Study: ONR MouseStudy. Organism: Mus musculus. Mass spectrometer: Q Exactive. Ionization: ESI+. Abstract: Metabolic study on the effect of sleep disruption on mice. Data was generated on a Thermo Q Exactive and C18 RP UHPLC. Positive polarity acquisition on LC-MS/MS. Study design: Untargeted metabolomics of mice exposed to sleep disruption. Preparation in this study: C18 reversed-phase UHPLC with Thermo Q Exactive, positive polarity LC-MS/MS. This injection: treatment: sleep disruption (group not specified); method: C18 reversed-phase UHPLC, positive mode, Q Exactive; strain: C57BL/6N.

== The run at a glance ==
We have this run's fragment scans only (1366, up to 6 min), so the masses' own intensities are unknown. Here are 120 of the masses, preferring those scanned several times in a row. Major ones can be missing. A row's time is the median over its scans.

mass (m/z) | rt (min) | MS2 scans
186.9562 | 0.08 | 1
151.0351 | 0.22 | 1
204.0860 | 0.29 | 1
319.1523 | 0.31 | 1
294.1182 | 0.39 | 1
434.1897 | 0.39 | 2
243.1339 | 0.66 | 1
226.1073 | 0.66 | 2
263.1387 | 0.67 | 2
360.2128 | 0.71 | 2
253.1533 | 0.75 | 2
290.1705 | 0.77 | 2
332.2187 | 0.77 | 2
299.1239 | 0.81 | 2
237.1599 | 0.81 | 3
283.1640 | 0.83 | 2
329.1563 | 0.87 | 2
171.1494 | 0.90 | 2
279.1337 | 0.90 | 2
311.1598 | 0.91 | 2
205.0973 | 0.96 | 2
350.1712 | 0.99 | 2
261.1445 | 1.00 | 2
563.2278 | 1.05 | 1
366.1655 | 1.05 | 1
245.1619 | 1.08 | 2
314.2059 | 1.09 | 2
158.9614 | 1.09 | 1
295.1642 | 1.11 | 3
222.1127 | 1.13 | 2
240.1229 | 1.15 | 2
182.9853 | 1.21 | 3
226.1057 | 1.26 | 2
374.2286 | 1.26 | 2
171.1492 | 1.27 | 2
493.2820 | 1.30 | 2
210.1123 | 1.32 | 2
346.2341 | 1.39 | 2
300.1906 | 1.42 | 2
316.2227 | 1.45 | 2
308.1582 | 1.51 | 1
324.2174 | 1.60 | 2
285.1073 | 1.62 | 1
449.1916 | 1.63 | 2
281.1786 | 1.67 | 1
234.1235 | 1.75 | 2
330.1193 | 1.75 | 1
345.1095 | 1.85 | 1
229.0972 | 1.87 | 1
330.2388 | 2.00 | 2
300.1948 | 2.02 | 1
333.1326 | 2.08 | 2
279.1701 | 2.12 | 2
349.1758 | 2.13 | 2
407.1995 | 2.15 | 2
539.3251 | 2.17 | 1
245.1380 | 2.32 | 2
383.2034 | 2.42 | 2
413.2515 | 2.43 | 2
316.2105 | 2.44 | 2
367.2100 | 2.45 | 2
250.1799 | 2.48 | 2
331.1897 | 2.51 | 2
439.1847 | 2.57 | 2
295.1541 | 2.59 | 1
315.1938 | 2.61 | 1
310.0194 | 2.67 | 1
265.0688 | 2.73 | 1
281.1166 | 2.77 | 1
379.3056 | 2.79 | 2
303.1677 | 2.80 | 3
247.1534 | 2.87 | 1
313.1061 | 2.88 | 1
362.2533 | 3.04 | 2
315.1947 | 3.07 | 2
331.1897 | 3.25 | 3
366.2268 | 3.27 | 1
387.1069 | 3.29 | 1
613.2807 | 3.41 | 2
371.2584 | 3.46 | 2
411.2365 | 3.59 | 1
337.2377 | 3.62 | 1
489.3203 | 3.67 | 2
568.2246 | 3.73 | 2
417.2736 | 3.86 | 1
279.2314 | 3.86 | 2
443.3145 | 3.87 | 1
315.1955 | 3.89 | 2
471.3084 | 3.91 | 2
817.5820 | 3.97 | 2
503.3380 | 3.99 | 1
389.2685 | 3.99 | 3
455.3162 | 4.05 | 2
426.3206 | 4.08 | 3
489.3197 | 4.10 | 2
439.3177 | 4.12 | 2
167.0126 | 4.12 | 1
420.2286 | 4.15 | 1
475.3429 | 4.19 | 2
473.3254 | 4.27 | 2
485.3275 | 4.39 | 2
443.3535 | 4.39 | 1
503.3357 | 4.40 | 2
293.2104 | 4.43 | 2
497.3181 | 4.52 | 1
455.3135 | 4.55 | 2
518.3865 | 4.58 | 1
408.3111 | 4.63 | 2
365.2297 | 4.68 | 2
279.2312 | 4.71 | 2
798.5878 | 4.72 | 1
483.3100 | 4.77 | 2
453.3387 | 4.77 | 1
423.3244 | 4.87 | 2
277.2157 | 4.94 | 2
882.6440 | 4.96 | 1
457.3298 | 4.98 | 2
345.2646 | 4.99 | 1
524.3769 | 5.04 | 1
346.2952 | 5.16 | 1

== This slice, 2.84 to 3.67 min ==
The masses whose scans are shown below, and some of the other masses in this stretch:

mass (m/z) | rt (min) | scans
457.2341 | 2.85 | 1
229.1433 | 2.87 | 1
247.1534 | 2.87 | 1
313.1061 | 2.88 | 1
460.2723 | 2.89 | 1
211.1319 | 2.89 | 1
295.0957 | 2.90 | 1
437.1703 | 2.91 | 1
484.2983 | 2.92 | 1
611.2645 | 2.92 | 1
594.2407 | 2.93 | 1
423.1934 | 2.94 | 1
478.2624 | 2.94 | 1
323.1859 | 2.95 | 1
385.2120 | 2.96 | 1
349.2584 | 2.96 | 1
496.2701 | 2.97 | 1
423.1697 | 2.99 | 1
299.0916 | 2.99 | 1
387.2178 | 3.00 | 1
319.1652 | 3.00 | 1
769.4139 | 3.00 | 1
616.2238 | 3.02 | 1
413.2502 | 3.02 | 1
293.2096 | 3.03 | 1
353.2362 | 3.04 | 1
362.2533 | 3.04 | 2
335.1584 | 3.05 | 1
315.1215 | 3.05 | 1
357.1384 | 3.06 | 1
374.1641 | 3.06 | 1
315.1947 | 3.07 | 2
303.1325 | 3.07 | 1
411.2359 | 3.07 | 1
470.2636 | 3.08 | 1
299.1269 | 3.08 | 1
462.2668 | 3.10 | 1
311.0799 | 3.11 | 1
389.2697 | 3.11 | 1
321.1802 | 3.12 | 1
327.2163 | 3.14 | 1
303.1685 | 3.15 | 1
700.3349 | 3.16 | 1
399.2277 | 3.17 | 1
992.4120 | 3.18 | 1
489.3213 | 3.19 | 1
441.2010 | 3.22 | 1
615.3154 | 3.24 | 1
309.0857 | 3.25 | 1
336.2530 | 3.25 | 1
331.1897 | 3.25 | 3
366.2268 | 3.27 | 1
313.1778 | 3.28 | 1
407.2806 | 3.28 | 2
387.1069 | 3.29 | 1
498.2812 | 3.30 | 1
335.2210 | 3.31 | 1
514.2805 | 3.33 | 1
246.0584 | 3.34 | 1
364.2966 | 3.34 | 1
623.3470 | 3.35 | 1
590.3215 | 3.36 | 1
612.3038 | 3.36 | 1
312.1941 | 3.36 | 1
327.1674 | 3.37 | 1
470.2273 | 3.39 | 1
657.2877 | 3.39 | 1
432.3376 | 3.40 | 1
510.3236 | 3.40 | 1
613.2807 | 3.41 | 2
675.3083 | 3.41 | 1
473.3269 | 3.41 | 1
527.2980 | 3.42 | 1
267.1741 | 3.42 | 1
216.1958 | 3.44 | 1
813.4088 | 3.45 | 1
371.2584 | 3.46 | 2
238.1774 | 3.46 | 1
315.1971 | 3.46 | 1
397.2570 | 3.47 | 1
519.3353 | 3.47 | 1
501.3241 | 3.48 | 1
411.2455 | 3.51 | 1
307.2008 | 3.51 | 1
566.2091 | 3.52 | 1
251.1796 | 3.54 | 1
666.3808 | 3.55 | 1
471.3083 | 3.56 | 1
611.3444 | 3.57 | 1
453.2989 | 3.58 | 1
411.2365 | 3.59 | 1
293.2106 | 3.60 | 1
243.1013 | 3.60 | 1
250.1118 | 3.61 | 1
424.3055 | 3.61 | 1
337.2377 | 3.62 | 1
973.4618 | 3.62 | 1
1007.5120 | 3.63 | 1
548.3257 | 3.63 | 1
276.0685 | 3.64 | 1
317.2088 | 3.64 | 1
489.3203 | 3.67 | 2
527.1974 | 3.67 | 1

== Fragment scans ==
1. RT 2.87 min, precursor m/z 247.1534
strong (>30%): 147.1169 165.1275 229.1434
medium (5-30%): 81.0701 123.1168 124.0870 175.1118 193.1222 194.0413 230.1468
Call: Likely formula C12H22O5 ([M+H]+, ion C12H23O5+).
Peaks: m/z 81.0701 C6H9+; m/z 123.1168 C9H15+; m/z 147.1169 C11H15+; m/z 165.1275 C11H17O+; m/z 175.1118 C12H15O+; m/z 193.1222 C12H17O2+ (loss of 3 H2O); m/z 229.1434 C12H21O4+ (loss of H2O)

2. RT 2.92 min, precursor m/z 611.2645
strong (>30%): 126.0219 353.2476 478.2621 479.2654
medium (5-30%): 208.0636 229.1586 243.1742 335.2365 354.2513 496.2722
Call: Likely formula C26H43NO10S2 ([M+NH4]+, ion C26H47N2O10S2+). Class: Steroids and steroid derivatives.
Candidates for C26H43NO10S2 [M+NH4]+, with the chance of each: Taurocholenate sulfate, CC(C=CC(=O)NCCS(=O)(=O)O)C1CCC2C3C(O)CC4CC(OS(=O)(=O)O)CCC4(C)C3CC(O)C12C, p=10%; CC(CCC(=O)NCCS(=O)(=O)O)C1CCC2C3C(OS(=O)(=O)O)CC4CC(=O)CCC4(C)C3CC(O)C12C (in silico), p=7%; CC(CCC(=O)NCCS(=O)(=O)O)C1CCC2C3C(O)CC4CC(=O)CCC4(C)C3CC(OS(=O)(=O)O)C12C (in silico), p=4%; something else, p=79%
Peaks: m/z 126.0219 C2H8NO3S+; m/z 208.0636 C7H14NO4S+; m/z 229.1586 C16H21O+; m/z 243.1742 C17H23O+; m/z 478.2621 C22H40NO10+

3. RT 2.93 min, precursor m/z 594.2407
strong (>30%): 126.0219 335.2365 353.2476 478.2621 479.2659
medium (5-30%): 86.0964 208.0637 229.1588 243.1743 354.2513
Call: Appears at about the same time as scan 2, and together they fit one molecule, C26H43NO10S2, as [M+NH4]+ there and [M+H]+ here. That would make the ion C26H44NO10S2+.
Candidates for C26H43NO10S2 [M+H]+, with the chance of each: CC(CCC(=O)NCCS(=O)(=O)O)C1CCC2C3C(OS(=O)(=O)O)CC4CC(=O)CCC4(C)C3CC(O)C12C (in silico), p=8%; CC(CCC(=O)NCCS(=O)(=O)O)C1CCC2C3C(O)C=C4CC(OS(=O)(=O)O)CCC4(C)C3CC(O)C12C, p=7%; CC(CCC(=O)NCCS(=O)(=O)O)C1CCC2C3C(O)CC4CC(=O)CCC4(C)C3CC(OS(=O)(=O)O)C12C (in silico), p=6%; something else, p=79%
Peaks: m/z 86.0964 C5H12N+; m/z 126.0219 C2H8NO3S+; m/z 208.0637 C7H14NO4S+; m/z 229.1588 C16H21O+; m/z 243.1743 C17H23O+; m/z 335.2365 C24H31O+; m/z 353.2476 C24H33O2+; m/z 478.2621 C22H40NO10+

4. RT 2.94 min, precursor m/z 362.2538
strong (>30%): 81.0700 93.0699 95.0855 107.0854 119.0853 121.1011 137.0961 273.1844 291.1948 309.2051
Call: Likely formula C18H32O6 ([M+NH4]+, ion C18H36NO6+).
Candidates for C18H32O6 [M+NH4]+, with the chance of each: delta14-10-PhytoF, CCC(O)C=CC1OC(C(O)CCCCCCCC(=O)O)CC1O, p=13%; delta14-9-PhytoF, CCC(O)C=CC(O)C1CC(O)C(CCCCCCCC(=O)O)O1, p=9%; delta10-13-PhytoF, CCC1OC(C(O)C=CC(O)CCCCCCCC(=O)O)CC1O, p=4%; FA 18:2+4O, CCC(O)C1CC(O)C(C=CC(O)CCCCCCCC(=O)O)O1, p=4%; something else, p=70%
Peaks: m/z 81.0700 C6H9+; m/z 93.0699 C7H9+; m/z 95.0855 C7H11+; m/z 107.0854 C8H11+; m/z 119.0853 C9H11+; m/z 137.0961 C9H13O+; m/z 273.1844 C18H25O2+; m/z 291.1948 C18H27O3+; m/z 309.2051 C18H29O4+ (loss of 2 H2O + NH3)

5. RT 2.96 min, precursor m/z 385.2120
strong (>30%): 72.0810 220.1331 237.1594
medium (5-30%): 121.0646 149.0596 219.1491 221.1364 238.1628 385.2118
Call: Ion formula C22H29N2O4+; adduct and structure open.
Peaks: m/z 72.0810 C4H10N+; m/z 121.0646 C8H9O+; m/z 149.0596 C9H9O2+; m/z 219.1491 C13H19N2O+; m/z 220.1331 C13H18NO2+; m/z 237.1594 C13H21N2O2+; m/z 385.2118 precursor

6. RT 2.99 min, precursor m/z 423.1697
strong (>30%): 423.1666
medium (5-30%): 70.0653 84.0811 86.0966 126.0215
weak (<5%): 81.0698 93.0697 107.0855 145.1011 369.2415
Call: Small ions: 145.1011 C11H13+, 107.0855 C8H11+, 93.0697 C7H9+, 86.0966 C5H12N+, 84.0811 C5H10N+, 81.0698 C6H9+, 70.0653 C4H8N+. Ranked ion formulas (unconfirmed): C27H23N2O3+, score 0.14.

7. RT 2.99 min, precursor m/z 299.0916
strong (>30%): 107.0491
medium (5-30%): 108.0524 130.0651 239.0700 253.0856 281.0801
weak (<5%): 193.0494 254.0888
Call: Likely formula C17H14O5 ([M+H]+, ion C17H15O5+).
Candidates for C17H14O5 [M+H]+, with the chance of each: O=C1C=C(c2ccc(O)cc2O)C(Cc2ccc(O)cc2)O1, p=49%; O=C(O)C=C1c2ccc(O)cc2OC1Cc1ccc(O)cc1, p=4%; O=C1OC(Cc2ccc(O)cc2)C(c2ccc(O)cc2)=C1O, p=3%; something else, p=44%
Peaks: m/z 107.0491 C7H7O+; m/z 193.0494 C10H9O4+; m/z 239.0700 C15H11O3+ (loss of C2H4O2); m/z 253.0856 C16H13O3+ (loss of CH2O2); m/z 281.0801 C17H13O4+ (loss of H2O)

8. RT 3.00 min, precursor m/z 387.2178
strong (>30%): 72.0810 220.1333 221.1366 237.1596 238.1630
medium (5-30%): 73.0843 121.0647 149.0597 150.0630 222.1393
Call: Tentative composition C22H29N2O4+. What was isolated is the M+2 isotope of that ion.

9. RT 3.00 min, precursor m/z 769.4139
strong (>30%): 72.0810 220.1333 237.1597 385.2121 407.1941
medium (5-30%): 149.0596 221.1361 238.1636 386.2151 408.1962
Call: Tentative composition C44H57N4O8+.
Peaks: m/z 72.0810 C4H10N+; m/z 149.0596 C9H9O2+; m/z 220.1333 C13H18NO2+; m/z 237.1597 C13H21N2O2+; m/z 385.2121 C22H29N2O4+

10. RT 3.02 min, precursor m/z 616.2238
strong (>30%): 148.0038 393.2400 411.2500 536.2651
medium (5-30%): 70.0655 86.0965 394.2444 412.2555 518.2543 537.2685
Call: Likely formula C26H43NO10S2 ([M+Na]+, ion C26H43NNaO10S2+). Class: Steroids and steroid derivatives.
Candidates for C26H43NO10S2 [M+Na]+, with the chance of each: CC(CCC(=O)NCCS(=O)(=O)O)C1CCC2C3C(=O)CC4CC(OS(=O)(=O)O)CCC4(C)C3CC(O)C12C (in silico), p=7%; CC(CCC(=O)NCCS(=O)(=O)O)C1CCC2C3C(OS(=O)(=O)O)CC4CC(=O)CCC4(C)C3CC(O)C12C (in silico), p=4%; something else, p=89%
Peaks: m/z 70.0655 C4H8N+; m/z 86.0965 C5H12N+; m/z 411.2500 C24H36NaO4+; m/z 518.2543 C26H41NNaO6S+ (loss of H2O4S); m/z 536.2651 C26H43NNaO7S+ (loss of SO3)

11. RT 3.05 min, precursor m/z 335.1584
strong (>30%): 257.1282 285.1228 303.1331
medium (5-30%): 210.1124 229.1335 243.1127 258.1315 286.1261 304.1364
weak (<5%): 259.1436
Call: Likely formula C17H22N2O5 ([M+H]+, ion C17H23N2O5+).
Peaks: m/z 210.1124 C11H16NO3+; m/z 229.1335 C14H17N2O+; m/z 243.1127 C14H15N2O2+ (loss of C3H8O3); m/z 257.1282 C15H17N2O2+ (loss of C2H6O3); m/z 259.1436 C15H19N2O2+ (loss of C2H4O3); m/z 285.1228 C16H17N2O3+; m/z 303.1331 C16H19N2O4+ (loss of CH4O)

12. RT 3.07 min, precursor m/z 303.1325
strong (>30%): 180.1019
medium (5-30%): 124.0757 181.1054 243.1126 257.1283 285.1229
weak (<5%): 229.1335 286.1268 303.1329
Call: Likely formula C16H18N2O4 ([M+H]+, ion C16H19N2O4+).
Candidates for C16H18N2O4 [M+H]+, with the chance of each: C=CC1=C(C)C(=CC2=C(C)C(CCC(=O)O)C(=O)N2)NC1=O, p=17%; something else, p=83%
Peaks: m/z 124.0757 C7H10NO+; m/z 180.1019 C10H14NO2+; m/z 229.1335 C14H17N2O+ (loss of C2H2O3); m/z 243.1126 C14H15N2O2+ (loss of C2H4O2); m/z 257.1283 C15H17N2O2+ (loss of CH2O2); m/z 285.1229 C16H17N2O3+ (loss of H2O); m/z 303.1329 precursor

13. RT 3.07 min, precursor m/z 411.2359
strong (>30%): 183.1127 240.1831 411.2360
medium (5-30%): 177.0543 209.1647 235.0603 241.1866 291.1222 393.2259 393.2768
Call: Ion formula C22H35O7+; adduct and structure open. A better scan would help confirm this.

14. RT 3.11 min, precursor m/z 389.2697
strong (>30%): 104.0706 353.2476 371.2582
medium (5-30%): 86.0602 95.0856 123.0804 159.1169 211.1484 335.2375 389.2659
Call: Tentative composition C24H37O4+.
Peaks: m/z 95.0856 C7H11+; m/z 123.0804 C8H11O+; m/z 159.1169 C12H15+; m/z 211.1484 C16H19+; m/z 335.2375 C24H31O+ (loss of 3 H2O); m/z 353.2476 C24H33O2+ (loss of 2 H2O); m/z 371.2582 C24H35O3+ (loss of H2O); m/z 389.2659 precursor

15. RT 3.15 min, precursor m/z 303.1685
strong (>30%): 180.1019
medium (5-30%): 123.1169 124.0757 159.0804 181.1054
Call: Tentative composition C17H23N2O3+.
Peaks: m/z 123.1169 C9H15+; m/z 124.0757 C7H10NO+; m/z 159.0804 C11H11O+; m/z 180.1019 C10H14NO2+

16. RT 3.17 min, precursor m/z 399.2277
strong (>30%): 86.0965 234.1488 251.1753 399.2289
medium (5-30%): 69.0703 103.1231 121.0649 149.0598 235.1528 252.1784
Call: Likely formula C23H30N2O4 ([M+H]+, ion C23H31N2O4+). Class: Phenols.
Peaks: m/z 69.0703 C5H9+; m/z 86.0965 C5H12N+; m/z 103.1231 C5H15N2+; m/z 121.0649 C8H9O+; m/z 149.0598 C9H9O2+; m/z 234.1488 C14H20NO2+; m/z 251.1753 C14H23N2O2+; m/z 399.2289 precursor

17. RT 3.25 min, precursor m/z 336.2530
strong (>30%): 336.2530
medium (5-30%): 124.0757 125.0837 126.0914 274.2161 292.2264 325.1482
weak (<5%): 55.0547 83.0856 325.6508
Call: Likely formula C20H33NO3 ([M+H]+, ion C20H34NO3+).
Peaks: m/z 55.0547 C4H7+; m/z 83.0856 C6H11+; m/z 124.0757 C7H10NO+; m/z 126.0914 C7H12NO+; m/z 274.2161 C18H28NO+ (loss of C2H6O2); m/z 292.2264 C18H30NO2+ (loss of C2H4O); m/z 336.2530 precursor

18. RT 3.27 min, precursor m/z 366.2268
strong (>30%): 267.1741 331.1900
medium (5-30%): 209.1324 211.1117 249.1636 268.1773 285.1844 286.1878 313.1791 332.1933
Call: Likely formula C20H28O5 ([M+NH4]+, ion C20H32NO5+). Class: Prenol lipids.
Peaks: m/z 249.1636 C19H21+; m/z 267.1741 C19H23O+; m/z 285.1844 C19H25O2+; m/z 313.1791 C20H25O3+ (loss of 2 H2O + NH3); m/z 331.1900 C20H27O4+ (loss of H2O + NH3)

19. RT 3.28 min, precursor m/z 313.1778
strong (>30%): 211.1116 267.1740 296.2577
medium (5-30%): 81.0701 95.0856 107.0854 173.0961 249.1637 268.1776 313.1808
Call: Appears at about the same time as scan 18, and the two masses fit one molecule, C20H28O5, as [M+NH4]+ there and [M+H-2H2O]+ here. So this ion is probably C20H25O3+.
Peaks: m/z 81.0701 C6H9+; m/z 95.0856 C7H11+; m/z 107.0854 C8H11+; m/z 173.0961 C12H13O+; m/z 211.1116 C15H15O+; m/z 249.1637 C19H21+ (loss of CH2O2 + H2O); m/z 267.1740 C19H23O+ (loss of CH2O2); m/z 313.1808 precursor

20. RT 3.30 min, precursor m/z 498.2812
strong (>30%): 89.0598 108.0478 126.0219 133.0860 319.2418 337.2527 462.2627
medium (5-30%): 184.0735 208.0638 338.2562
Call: Precursor loses 2 H2O to 462.2627. Small ions: 89.0598 C4H9O2+. Ranked ion formulas (unconfirmed): C22H45NO9P+, score 0.30.

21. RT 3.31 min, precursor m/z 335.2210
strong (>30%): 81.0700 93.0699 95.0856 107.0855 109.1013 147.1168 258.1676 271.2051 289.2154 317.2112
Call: Likely formula C20H30O4 ([M+H]+, ion C20H31O4+).
Candidates for C20H30O4 [M+H]+, with the chance of each: Agathic acid, C=C1CCC2C(C)(C(=O)O)CCCC2(C)C1CCC(C)=CC(=O)O, p=12%; C=CC1(C)CC(O)C2(CCC3C(C)(C(=O)O)CCCC3(C)C2=O)C1, p=11%; CC1(C(=O)O)CCCC2(C)C3CCC4CC3(CCC12)CC4C(=O)O, p=7%; something else, p=70%
Peaks: m/z 81.0700 C6H9+; m/z 93.0699 C7H9+; m/z 95.0856 C7H11+; m/z 107.0855 C8H11+; m/z 109.1013 C8H13+; m/z 147.1168 C11H15+; m/z 271.2051 C19H27O+ (loss of CH2O2 + H2O); m/z 289.2154 C19H29O2+ (loss of CH2O2); m/z 317.2112 C20H29O3+ (loss of H2O)

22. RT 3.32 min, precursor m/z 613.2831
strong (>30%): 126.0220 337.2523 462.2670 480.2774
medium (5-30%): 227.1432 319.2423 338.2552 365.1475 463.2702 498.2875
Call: Tentatively 3-Sulfocholyltaurine, CC(CCC(=O)NCCS(=O)(=O)O)C1CCC2C3C(O)CC4CC(OS(=O)(=O)O)CCC4(C)C3CC(O)C12C or a related isomer (C26H45NO10S2, [M+NH4]+). Class: Steroids and steroid derivatives. A better scan would help confirm this.
Candidates for C26H45NO10S2 [M+NH4]+, with the chance of each: 3-Sulfocholyltaurine, CC(CCC(=O)NCCS(=O)(=O)O)C1CCC2C3C(O)CC4CC(OS(=O)(=O)O)CCC4(C)C3CC(O)C12C, p=25%; CC(CCC(=O)NCCS(=O)(=O)O)C1CCC2C3C(OS(=O)(=O)O)CC4CC(O)CCC4(C)C3CC(O)C12C, p=12%; CC(CCC(=O)NCCS(=O)(=O)O)C1CCC2C3C(O)CC4CC(O)CCC4(C)C3CC(OS(=O)(=O)O)C12C (in silico), p=3%; something else, p=60%
Peaks: m/z 126.0220 C2H8NO3S+; m/z 227.1432 C16H19O+; m/z 462.2670 C22H40NO9+; m/z 480.2774 C22H42NO10+

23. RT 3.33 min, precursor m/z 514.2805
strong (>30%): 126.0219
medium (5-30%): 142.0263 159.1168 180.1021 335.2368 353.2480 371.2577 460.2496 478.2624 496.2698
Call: Ion formula C26H44NO7S+; adduct and structure open. Class: Steroids and steroid derivatives.
Peaks: m/z 126.0219 C2H8NO3S+; m/z 142.0263 C6H6O4+•; m/z 159.1168 C12H15+; m/z 180.1021 C10H14NO2+; m/z 335.2368 C24H31O+; m/z 353.2480 C24H33O2+; m/z 371.2577 C24H35O3+; m/z 460.2496 C26H38NO4S+ (loss of 3 H2O); m/z 478.2624 C26H40NO5S+ (loss of 2 H2O); m/z 496.2698 C26H42NO6S+ (loss of H2O)

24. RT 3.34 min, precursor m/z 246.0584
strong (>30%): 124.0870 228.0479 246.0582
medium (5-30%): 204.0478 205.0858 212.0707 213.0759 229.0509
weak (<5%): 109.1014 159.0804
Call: Likely formula C13H11NO2S ([M+H]+, ion C13H12NO2S+).
Peaks: m/z 159.0804 C11H11O+ (loss of C2HNOS); m/z 204.0478 C11H10NOS+ (loss of C2H2O); m/z 212.0707 C13H10NO2+ (loss of H2S); m/z 228.0479 C13H10NOS+ (loss of H2O); m/z 246.0582 precursor

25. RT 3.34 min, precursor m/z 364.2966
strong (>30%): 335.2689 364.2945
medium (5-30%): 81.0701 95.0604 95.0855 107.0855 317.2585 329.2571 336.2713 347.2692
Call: Ion formula C21H38N3O2+; adduct and structure open.
Peaks: m/z 81.0701 C6H9+; m/z 95.0604 C5H7N2+; m/z 95.0855 C7H11+; m/z 107.0855 C8H11+; m/z 317.2585 C20H33N2O+ (loss of CH5NO); m/z 329.2571 C21H33N2O+ (loss of H2O + NH3); m/z 335.2689 C20H35N2O2+ (loss of CH3N); m/z 347.2692 C21H35N2O2+ (loss of NH3); m/z 364.2945 precursor

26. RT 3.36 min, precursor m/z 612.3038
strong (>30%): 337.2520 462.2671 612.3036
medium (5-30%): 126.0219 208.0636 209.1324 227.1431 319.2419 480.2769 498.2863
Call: Ranked ion formulas (unconfirmed): C27H50NO12S+, score 0.26.

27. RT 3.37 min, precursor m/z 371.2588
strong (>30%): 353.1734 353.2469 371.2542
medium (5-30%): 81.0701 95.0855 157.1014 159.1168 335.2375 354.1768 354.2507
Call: Precursor loses H2O to 353.2469, 2 H2O to 335.2375. Small ions: 159.1168 C12H15+, 157.1014 C12H13+, 95.0855 C7H11+, 81.0701 C6H9+.

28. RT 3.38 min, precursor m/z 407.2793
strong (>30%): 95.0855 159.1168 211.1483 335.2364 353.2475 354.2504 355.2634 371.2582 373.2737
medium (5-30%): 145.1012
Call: [M+H]+ of C24H38O5; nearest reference C12CCC(C(C)CCC(=O)O)C1(C)CCC1C2C(=O)C(O)C2CC(O)CCC21C, or a close isomer.
Peaks: m/z 95.0855 C7H11+; m/z 145.1012 C11H13+; m/z 159.1168 C12H15+; m/z 211.1483 C16H19+; m/z 335.2364 C24H31O+; m/z 353.2475 C24H33O2+ (loss of 3 H2O); m/z 371.2582 C24H35O3+ (loss of 2 H2O)

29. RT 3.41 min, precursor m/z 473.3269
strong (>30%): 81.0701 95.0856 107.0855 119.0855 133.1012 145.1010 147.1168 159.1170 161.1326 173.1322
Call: Small ions: 173.1322 C13H17+, 161.1326 C12H17+, 159.1170 C12H15+, 147.1168 C11H15+, 145.1010 C11H13+, 133.1012 C10H13+, 119.0855 C9H11+, 107.0855 C8H11+, 95.0856 C7H11+, 81.0701 C6H9+.

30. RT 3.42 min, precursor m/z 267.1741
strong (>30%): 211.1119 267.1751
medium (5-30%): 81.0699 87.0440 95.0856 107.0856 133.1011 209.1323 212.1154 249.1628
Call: Ion formula C19H23O+; adduct and structure open.
Peaks: m/z 81.0699 C6H9+; m/z 95.0856 C7H11+; m/z 107.0856 C8H11+; m/z 133.1011 C10H13+; m/z 209.1323 C16H17+ (loss of C3H6O); m/z 211.1119 C15H15O+ (loss of C4H8); m/z 249.1628 C19H21+ (loss of H2O); m/z 267.1751 precursor

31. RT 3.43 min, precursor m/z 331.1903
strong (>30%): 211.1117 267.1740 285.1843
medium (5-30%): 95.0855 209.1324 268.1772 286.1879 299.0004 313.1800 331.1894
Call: Comes out with scan 18, and together they fit one molecule, C20H28O5, as [M+NH4]+ there and [M+H-H2O]+ here. From this scan alone: Tentatively 15-Hydroxy-7-oxodehydroabietic acid, CC(C)(O)c1ccc2c(c1)C(=O)CC1C(C)(C(=O)O)CCCC21C or a related isomer (C20H26O4, [M+H]+). Class: Prenol lipids.
Candidates for C20H26O4 [M+H]+, with the chance of each: 15-Hydroxy-7-oxodehydroabietic acid, CC(C)(O)c1ccc2c(c1)C(=O)CC1C(C)(C(=O)O)CCCC21C, p=12%; C=C(CO)c1ccc2c(c1)C(O)CC1C(C)(C(=O)O)CCCC21C, p=12%; something else, p=76%
Peaks: m/z 95.0855 C7H11+; m/z 209.1324 C16H17+; m/z 211.1117 C15H15O+; m/z 267.1740 C19H23O+ (loss of CH2O2 + H2O); m/z 285.1843 C19H25O2+ (loss of CH2O2); m/z 313.1800 C20H25O3+ (loss of H2O); m/z 331.1894 precursor

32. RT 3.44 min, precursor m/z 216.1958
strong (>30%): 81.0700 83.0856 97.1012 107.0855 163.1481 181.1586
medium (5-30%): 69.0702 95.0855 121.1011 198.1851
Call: Ion formula C12H26NO2+; adduct and structure open. Class: Fatty Acyls.
Peaks: m/z 69.0702 C5H9+; m/z 81.0700 C6H9+; m/z 83.0856 C6H11+; m/z 95.0855 C7H11+; m/z 97.1012 C7H13+; m/z 107.0855 C8H11+; m/z 163.1481 C12H19+ (loss of 2 H2O + NH3); m/z 181.1586 C12H21O+ (loss of H2O + NH3); m/z 198.1851 C12H24NO+ (loss of H2O)

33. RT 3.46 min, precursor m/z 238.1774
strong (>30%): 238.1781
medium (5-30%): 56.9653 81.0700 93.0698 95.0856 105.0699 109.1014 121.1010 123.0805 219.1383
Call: Ion formula C12H25NNaO2+; adduct and structure open. This ion alone may not settle the call.
Peaks: m/z 81.0700 C6H9+; m/z 93.0698 C7H9+; m/z 95.0856 C7H11+; m/z 105.0699 C8H9+; m/z 109.1014 C8H13+; m/z 123.0805 C8H11O+; m/z 238.1781 precursor

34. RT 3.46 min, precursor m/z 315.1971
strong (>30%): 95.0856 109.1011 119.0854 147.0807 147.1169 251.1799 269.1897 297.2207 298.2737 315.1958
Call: Ion formula C20H27O3+; adduct and structure open.
Peaks: m/z 95.0856 C7H11+; m/z 109.1011 C8H13+; m/z 119.0854 C9H11+; m/z 147.0807 C10H11O+; m/z 147.1169 C11H15+; m/z 251.1799 C19H23+ (loss of CH2O2 + H2O); m/z 269.1897 C19H25O+ (loss of CH2O2); m/z 315.1958 precursor

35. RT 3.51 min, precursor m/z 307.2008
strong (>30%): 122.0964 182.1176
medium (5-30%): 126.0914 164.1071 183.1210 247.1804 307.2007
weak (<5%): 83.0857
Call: Tentative composition C17H27N2O3+.
Peaks: m/z 83.0857 C6H11+; m/z 122.0964 C8H12N+; m/z 126.0914 C7H12NO+; m/z 164.1071 C10H14NO+; m/z 182.1176 C10H16NO2+; m/z 247.1804 C15H23N2O+ (loss of C2H4O2); m/z 307.2007 precursor

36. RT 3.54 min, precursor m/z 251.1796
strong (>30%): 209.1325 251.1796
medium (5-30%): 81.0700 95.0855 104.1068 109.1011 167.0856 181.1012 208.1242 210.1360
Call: Ion formula C19H23+; adduct and structure open.
Peaks: m/z 81.0700 C6H9+; m/z 95.0855 C7H11+; m/z 109.1011 C8H13+; m/z 167.0856 C13H11+ (loss of C6H12); m/z 181.1012 C14H13+ (loss of C5H10); m/z 209.1325 C16H17+ (loss of C3H6); m/z 251.1796 precursor

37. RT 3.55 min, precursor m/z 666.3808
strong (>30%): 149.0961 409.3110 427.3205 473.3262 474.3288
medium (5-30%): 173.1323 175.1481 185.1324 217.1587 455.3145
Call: Likely formula C35H52O11 ([M+NH4]+, ion C35H56NO11+).
Peaks: m/z 149.0961 C10H13O+; m/z 173.1323 C13H17+; m/z 175.1481 C13H19+; m/z 185.1324 C14H17+; m/z 217.1587 C15H21O+; m/z 409.3110 C28H41O2+; m/z 427.3205 C28H43O3+; m/z 455.3145 C29H43O4+; m/z 473.3262 C29H45O5+

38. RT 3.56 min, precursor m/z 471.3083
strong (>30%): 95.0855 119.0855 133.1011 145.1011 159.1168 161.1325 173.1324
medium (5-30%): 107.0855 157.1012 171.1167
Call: Likely formula C29H42O5 ([M+H]+, ion C29H43O5+).
Peaks: m/z 95.0855 C7H11+; m/z 107.0855 C8H11+; m/z 119.0855 C9H11+; m/z 133.1011 C10H13+; m/z 145.1011 C11H13+; m/z 157.1012 C12H13+; m/z 159.1168 C12H15+; m/z 161.1325 C12H17+; m/z 171.1167 C13H15+; m/z 173.1324 C13H17+

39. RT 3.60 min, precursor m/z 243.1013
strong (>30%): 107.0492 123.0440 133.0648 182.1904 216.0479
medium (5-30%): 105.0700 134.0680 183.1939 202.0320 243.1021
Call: [M+H]+ of C15H14O3, probably Equol, Oc1ccc(C2COc3cc(O)ccc3C2)cc1.

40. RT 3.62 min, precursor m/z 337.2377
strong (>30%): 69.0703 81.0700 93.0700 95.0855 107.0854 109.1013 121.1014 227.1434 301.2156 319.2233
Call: Ion formula C20H33O4+; adduct and structure open.
Peaks: m/z 69.0703 C5H9+; m/z 81.0700 C6H9+; m/z 93.0700 C7H9+; m/z 95.0855 C7H11+; m/z 107.0854 C8H11+; m/z 109.1013 C8H13+; m/z 301.2156 C20H29O2+ (loss of 2 H2O)

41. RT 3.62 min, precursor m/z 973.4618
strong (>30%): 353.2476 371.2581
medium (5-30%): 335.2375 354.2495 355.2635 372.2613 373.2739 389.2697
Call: Ion formula C48H77O16S2+; adduct and structure open. Class: Steroids and steroid derivatives. This ion alone may not settle the call.
Peaks: m/z 335.2375 C24H31O+; m/z 353.2476 C24H33O2+; m/z 355.2635 C24H35O2+; m/z 371.2581 C24H35O3+; m/z 373.2739 C24H37O3+

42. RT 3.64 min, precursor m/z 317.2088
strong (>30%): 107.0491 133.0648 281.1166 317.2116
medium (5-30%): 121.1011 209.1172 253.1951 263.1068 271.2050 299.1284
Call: Ion formula C20H29O3+; adduct and structure open.
Peaks: m/z 107.0491 C7H7O+; m/z 133.0648 C9H9O+; m/z 209.1172 C12H17O3+; m/z 253.1951 C19H25+ (loss of CH2O2 + H2O); m/z 271.2050 C19H27O+ (loss of CH2O2); m/z 317.2116 precursor

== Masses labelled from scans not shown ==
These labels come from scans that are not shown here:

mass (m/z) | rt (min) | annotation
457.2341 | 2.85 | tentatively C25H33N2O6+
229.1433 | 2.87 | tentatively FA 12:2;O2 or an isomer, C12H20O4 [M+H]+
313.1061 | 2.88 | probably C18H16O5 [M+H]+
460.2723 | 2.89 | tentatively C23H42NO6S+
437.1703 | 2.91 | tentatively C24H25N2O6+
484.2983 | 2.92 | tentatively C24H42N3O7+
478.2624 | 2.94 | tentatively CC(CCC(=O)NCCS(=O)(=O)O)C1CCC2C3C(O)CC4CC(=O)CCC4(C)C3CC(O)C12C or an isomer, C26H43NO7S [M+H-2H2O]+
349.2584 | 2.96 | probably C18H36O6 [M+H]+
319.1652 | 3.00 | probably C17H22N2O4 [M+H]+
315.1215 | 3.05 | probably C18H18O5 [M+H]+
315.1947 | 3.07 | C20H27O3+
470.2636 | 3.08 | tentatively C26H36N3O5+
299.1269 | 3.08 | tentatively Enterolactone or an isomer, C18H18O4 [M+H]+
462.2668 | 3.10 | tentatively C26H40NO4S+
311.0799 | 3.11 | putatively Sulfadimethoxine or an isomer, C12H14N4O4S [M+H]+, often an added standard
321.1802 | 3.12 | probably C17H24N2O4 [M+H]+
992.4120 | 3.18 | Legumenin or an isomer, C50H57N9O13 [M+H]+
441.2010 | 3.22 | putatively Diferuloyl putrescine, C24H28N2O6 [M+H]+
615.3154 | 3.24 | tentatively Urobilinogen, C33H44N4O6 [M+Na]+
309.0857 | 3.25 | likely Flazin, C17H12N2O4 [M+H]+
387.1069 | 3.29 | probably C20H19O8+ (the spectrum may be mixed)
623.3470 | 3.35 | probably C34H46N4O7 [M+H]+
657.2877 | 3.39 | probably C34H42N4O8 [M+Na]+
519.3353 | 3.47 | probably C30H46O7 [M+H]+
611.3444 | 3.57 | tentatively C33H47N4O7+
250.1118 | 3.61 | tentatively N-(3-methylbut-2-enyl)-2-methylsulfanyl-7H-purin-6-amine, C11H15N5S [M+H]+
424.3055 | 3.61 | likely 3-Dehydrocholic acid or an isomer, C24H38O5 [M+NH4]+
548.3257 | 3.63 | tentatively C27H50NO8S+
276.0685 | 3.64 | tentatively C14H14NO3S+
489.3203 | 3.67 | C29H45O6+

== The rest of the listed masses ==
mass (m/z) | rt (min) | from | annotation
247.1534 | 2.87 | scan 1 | probably C12H22O5 [M+H]+
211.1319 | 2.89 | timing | probably [M+H-H2O]+ of the molecule that gives 229.1433 (tentatively FA 12:2;O2 or an isomer)
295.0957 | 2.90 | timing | probably [M+H-H2O]+ of the molecule that gives 313.1061 (C18H16O5)
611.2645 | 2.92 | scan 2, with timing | probably [M+NH4]+ of the molecule that gives 594.2407 (C26H43NO10S2)
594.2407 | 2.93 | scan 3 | probably C26H43NO10S2 [M+H]+
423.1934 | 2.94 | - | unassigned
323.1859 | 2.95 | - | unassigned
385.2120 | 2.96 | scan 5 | C22H29N2O4+
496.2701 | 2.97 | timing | probably [M+H-H2O]+ of the molecule that gives 478.2624 (C26H43NO7S)
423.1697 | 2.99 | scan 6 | unassigned
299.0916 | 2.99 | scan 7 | probably C17H14O5 [M+H]+
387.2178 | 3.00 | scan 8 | perhaps an isotope peak of C22H29N2O4+
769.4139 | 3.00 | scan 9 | tentatively C44H57N4O8+
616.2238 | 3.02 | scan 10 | probably C26H43NO10S2 [M+Na]+
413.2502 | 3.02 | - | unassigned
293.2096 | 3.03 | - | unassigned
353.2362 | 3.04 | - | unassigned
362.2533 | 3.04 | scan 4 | probably C18H32O6 [M+NH4]+
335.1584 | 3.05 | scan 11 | probably C17H22N2O5 [M+H]+
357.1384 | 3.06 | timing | probably [M+Na]+ of the molecule that gives 335.1584 (C17H22N2O5)
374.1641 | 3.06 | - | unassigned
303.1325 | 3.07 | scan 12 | probably C16H18N2O4 [M+H]+
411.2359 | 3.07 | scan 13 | probably C22H35O7+
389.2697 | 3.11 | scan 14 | tentatively C24H37O4+
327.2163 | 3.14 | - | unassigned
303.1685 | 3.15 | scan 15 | tentatively C17H23N2O3+
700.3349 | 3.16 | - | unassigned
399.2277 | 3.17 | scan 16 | probably C23H30N2O4 [M+H]+
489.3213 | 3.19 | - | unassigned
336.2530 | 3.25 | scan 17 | probably C20H33NO3 [M+H]+
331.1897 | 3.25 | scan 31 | tentatively 15-Hydroxy-7-oxodehydroabietic acid or an isomer, C20H26O4 [M+H]+
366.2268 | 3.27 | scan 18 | probably C20H28O5 [M+NH4]+
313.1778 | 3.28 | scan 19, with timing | probably [M+H-H2O]+ of the molecule that gives 331.1897 (tentatively 15-Hydroxy-7-oxodehydroabietic acid or an isomer)
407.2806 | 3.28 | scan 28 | tentatively CC(CCC(=O)O)C1CCC2C3C(=O)C(O)C4CC(O)CCC4(C)C3CCC12C or an isomer, C24H38O5 [M+H]+
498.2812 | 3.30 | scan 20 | unassigned
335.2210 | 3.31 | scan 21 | probably C20H30O4 [M+H]+
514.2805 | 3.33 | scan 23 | C26H44NO7S+
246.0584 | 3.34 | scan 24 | probably C13H11NO2S [M+H]+
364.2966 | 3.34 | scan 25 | C21H38N3O2+
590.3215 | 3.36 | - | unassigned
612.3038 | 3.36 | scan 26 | unassigned
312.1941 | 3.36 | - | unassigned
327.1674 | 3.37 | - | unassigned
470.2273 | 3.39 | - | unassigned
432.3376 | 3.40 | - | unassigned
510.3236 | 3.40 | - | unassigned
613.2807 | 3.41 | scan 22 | tentatively 3-Sulfocholyltaurine or an isomer, C26H45NO10S2 [M+NH4]+
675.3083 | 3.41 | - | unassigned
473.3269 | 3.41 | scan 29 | unassigned
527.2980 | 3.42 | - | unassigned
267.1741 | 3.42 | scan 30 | C19H23O+
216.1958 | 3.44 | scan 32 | C12H26NO2+
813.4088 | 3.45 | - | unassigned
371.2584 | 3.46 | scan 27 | unassigned
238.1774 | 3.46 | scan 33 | probably C12H25NNaO2+
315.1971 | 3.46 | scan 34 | C20H27O3+
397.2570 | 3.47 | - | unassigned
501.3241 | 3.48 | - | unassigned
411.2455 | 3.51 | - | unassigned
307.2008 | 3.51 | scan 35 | tentatively C17H27N2O3+
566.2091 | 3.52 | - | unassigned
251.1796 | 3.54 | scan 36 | C19H23+
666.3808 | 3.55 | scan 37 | probably C35H52O11 [M+NH4]+
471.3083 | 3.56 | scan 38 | probably C29H42O5 [M+H]+
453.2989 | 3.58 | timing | probably [M+H-H2O]+ of the molecule that gives 471.3083 (C29H42O5)
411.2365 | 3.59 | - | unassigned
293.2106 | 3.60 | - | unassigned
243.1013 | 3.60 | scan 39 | likely Equol, C15H14O3 [M+H]+
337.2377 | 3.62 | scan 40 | C20H33O4+
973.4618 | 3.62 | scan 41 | probably C48H77O16S2+
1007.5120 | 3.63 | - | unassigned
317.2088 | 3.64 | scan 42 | C20H29O3+
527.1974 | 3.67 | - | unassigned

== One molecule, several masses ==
- At 2.87 min, 2 masses probably come from one molecule, tentatively FA 12:2;O2 or an isomer (C12H20O4): 229.1433 [M+H]+ and 211.1319 [M+H-H2O]+.
- At 2.88 min, 2 masses probably come from one molecule, C18H16O5: 313.1061 [M+H]+ and 295.0957 [M+H-H2O]+.
- At 2.93 min, 2 masses probably come from one molecule, C26H43NO10S2: 594.2407 [M+H]+ and 611.2645 [M+NH4]+.
- At 2.94 min, 2 masses probably come from one molecule, tentatively CC(CCC(=O)NCCS(=O)(=O)O)C1CCC2C3C(O)CC4CC(=O)CCC4(C)C3CC(O)C12C or an isomer (C26H43NO7S): 478.2624 [M+H-2H2O]+ and 496.2701 [M+H-H2O]+.
- At 3.05 min, 2 masses probably come from one molecule, C17H22N2O5: 335.1584 [M+H]+ and 357.1384 [M+Na]+.
- At 3.25 min, 2 masses probably come from one molecule, tentatively 15-Hydroxy-7-oxodehydroabietic acid or an isomer (C20H26O4): 331.1897 [M+H]+ and 313.1778 [M+H-H2O]+.
- At 3.56 min, 2 masses probably come from one molecule, C29H42O5: 471.3083 [M+H]+ and 453.2989 [M+H-H2O]+.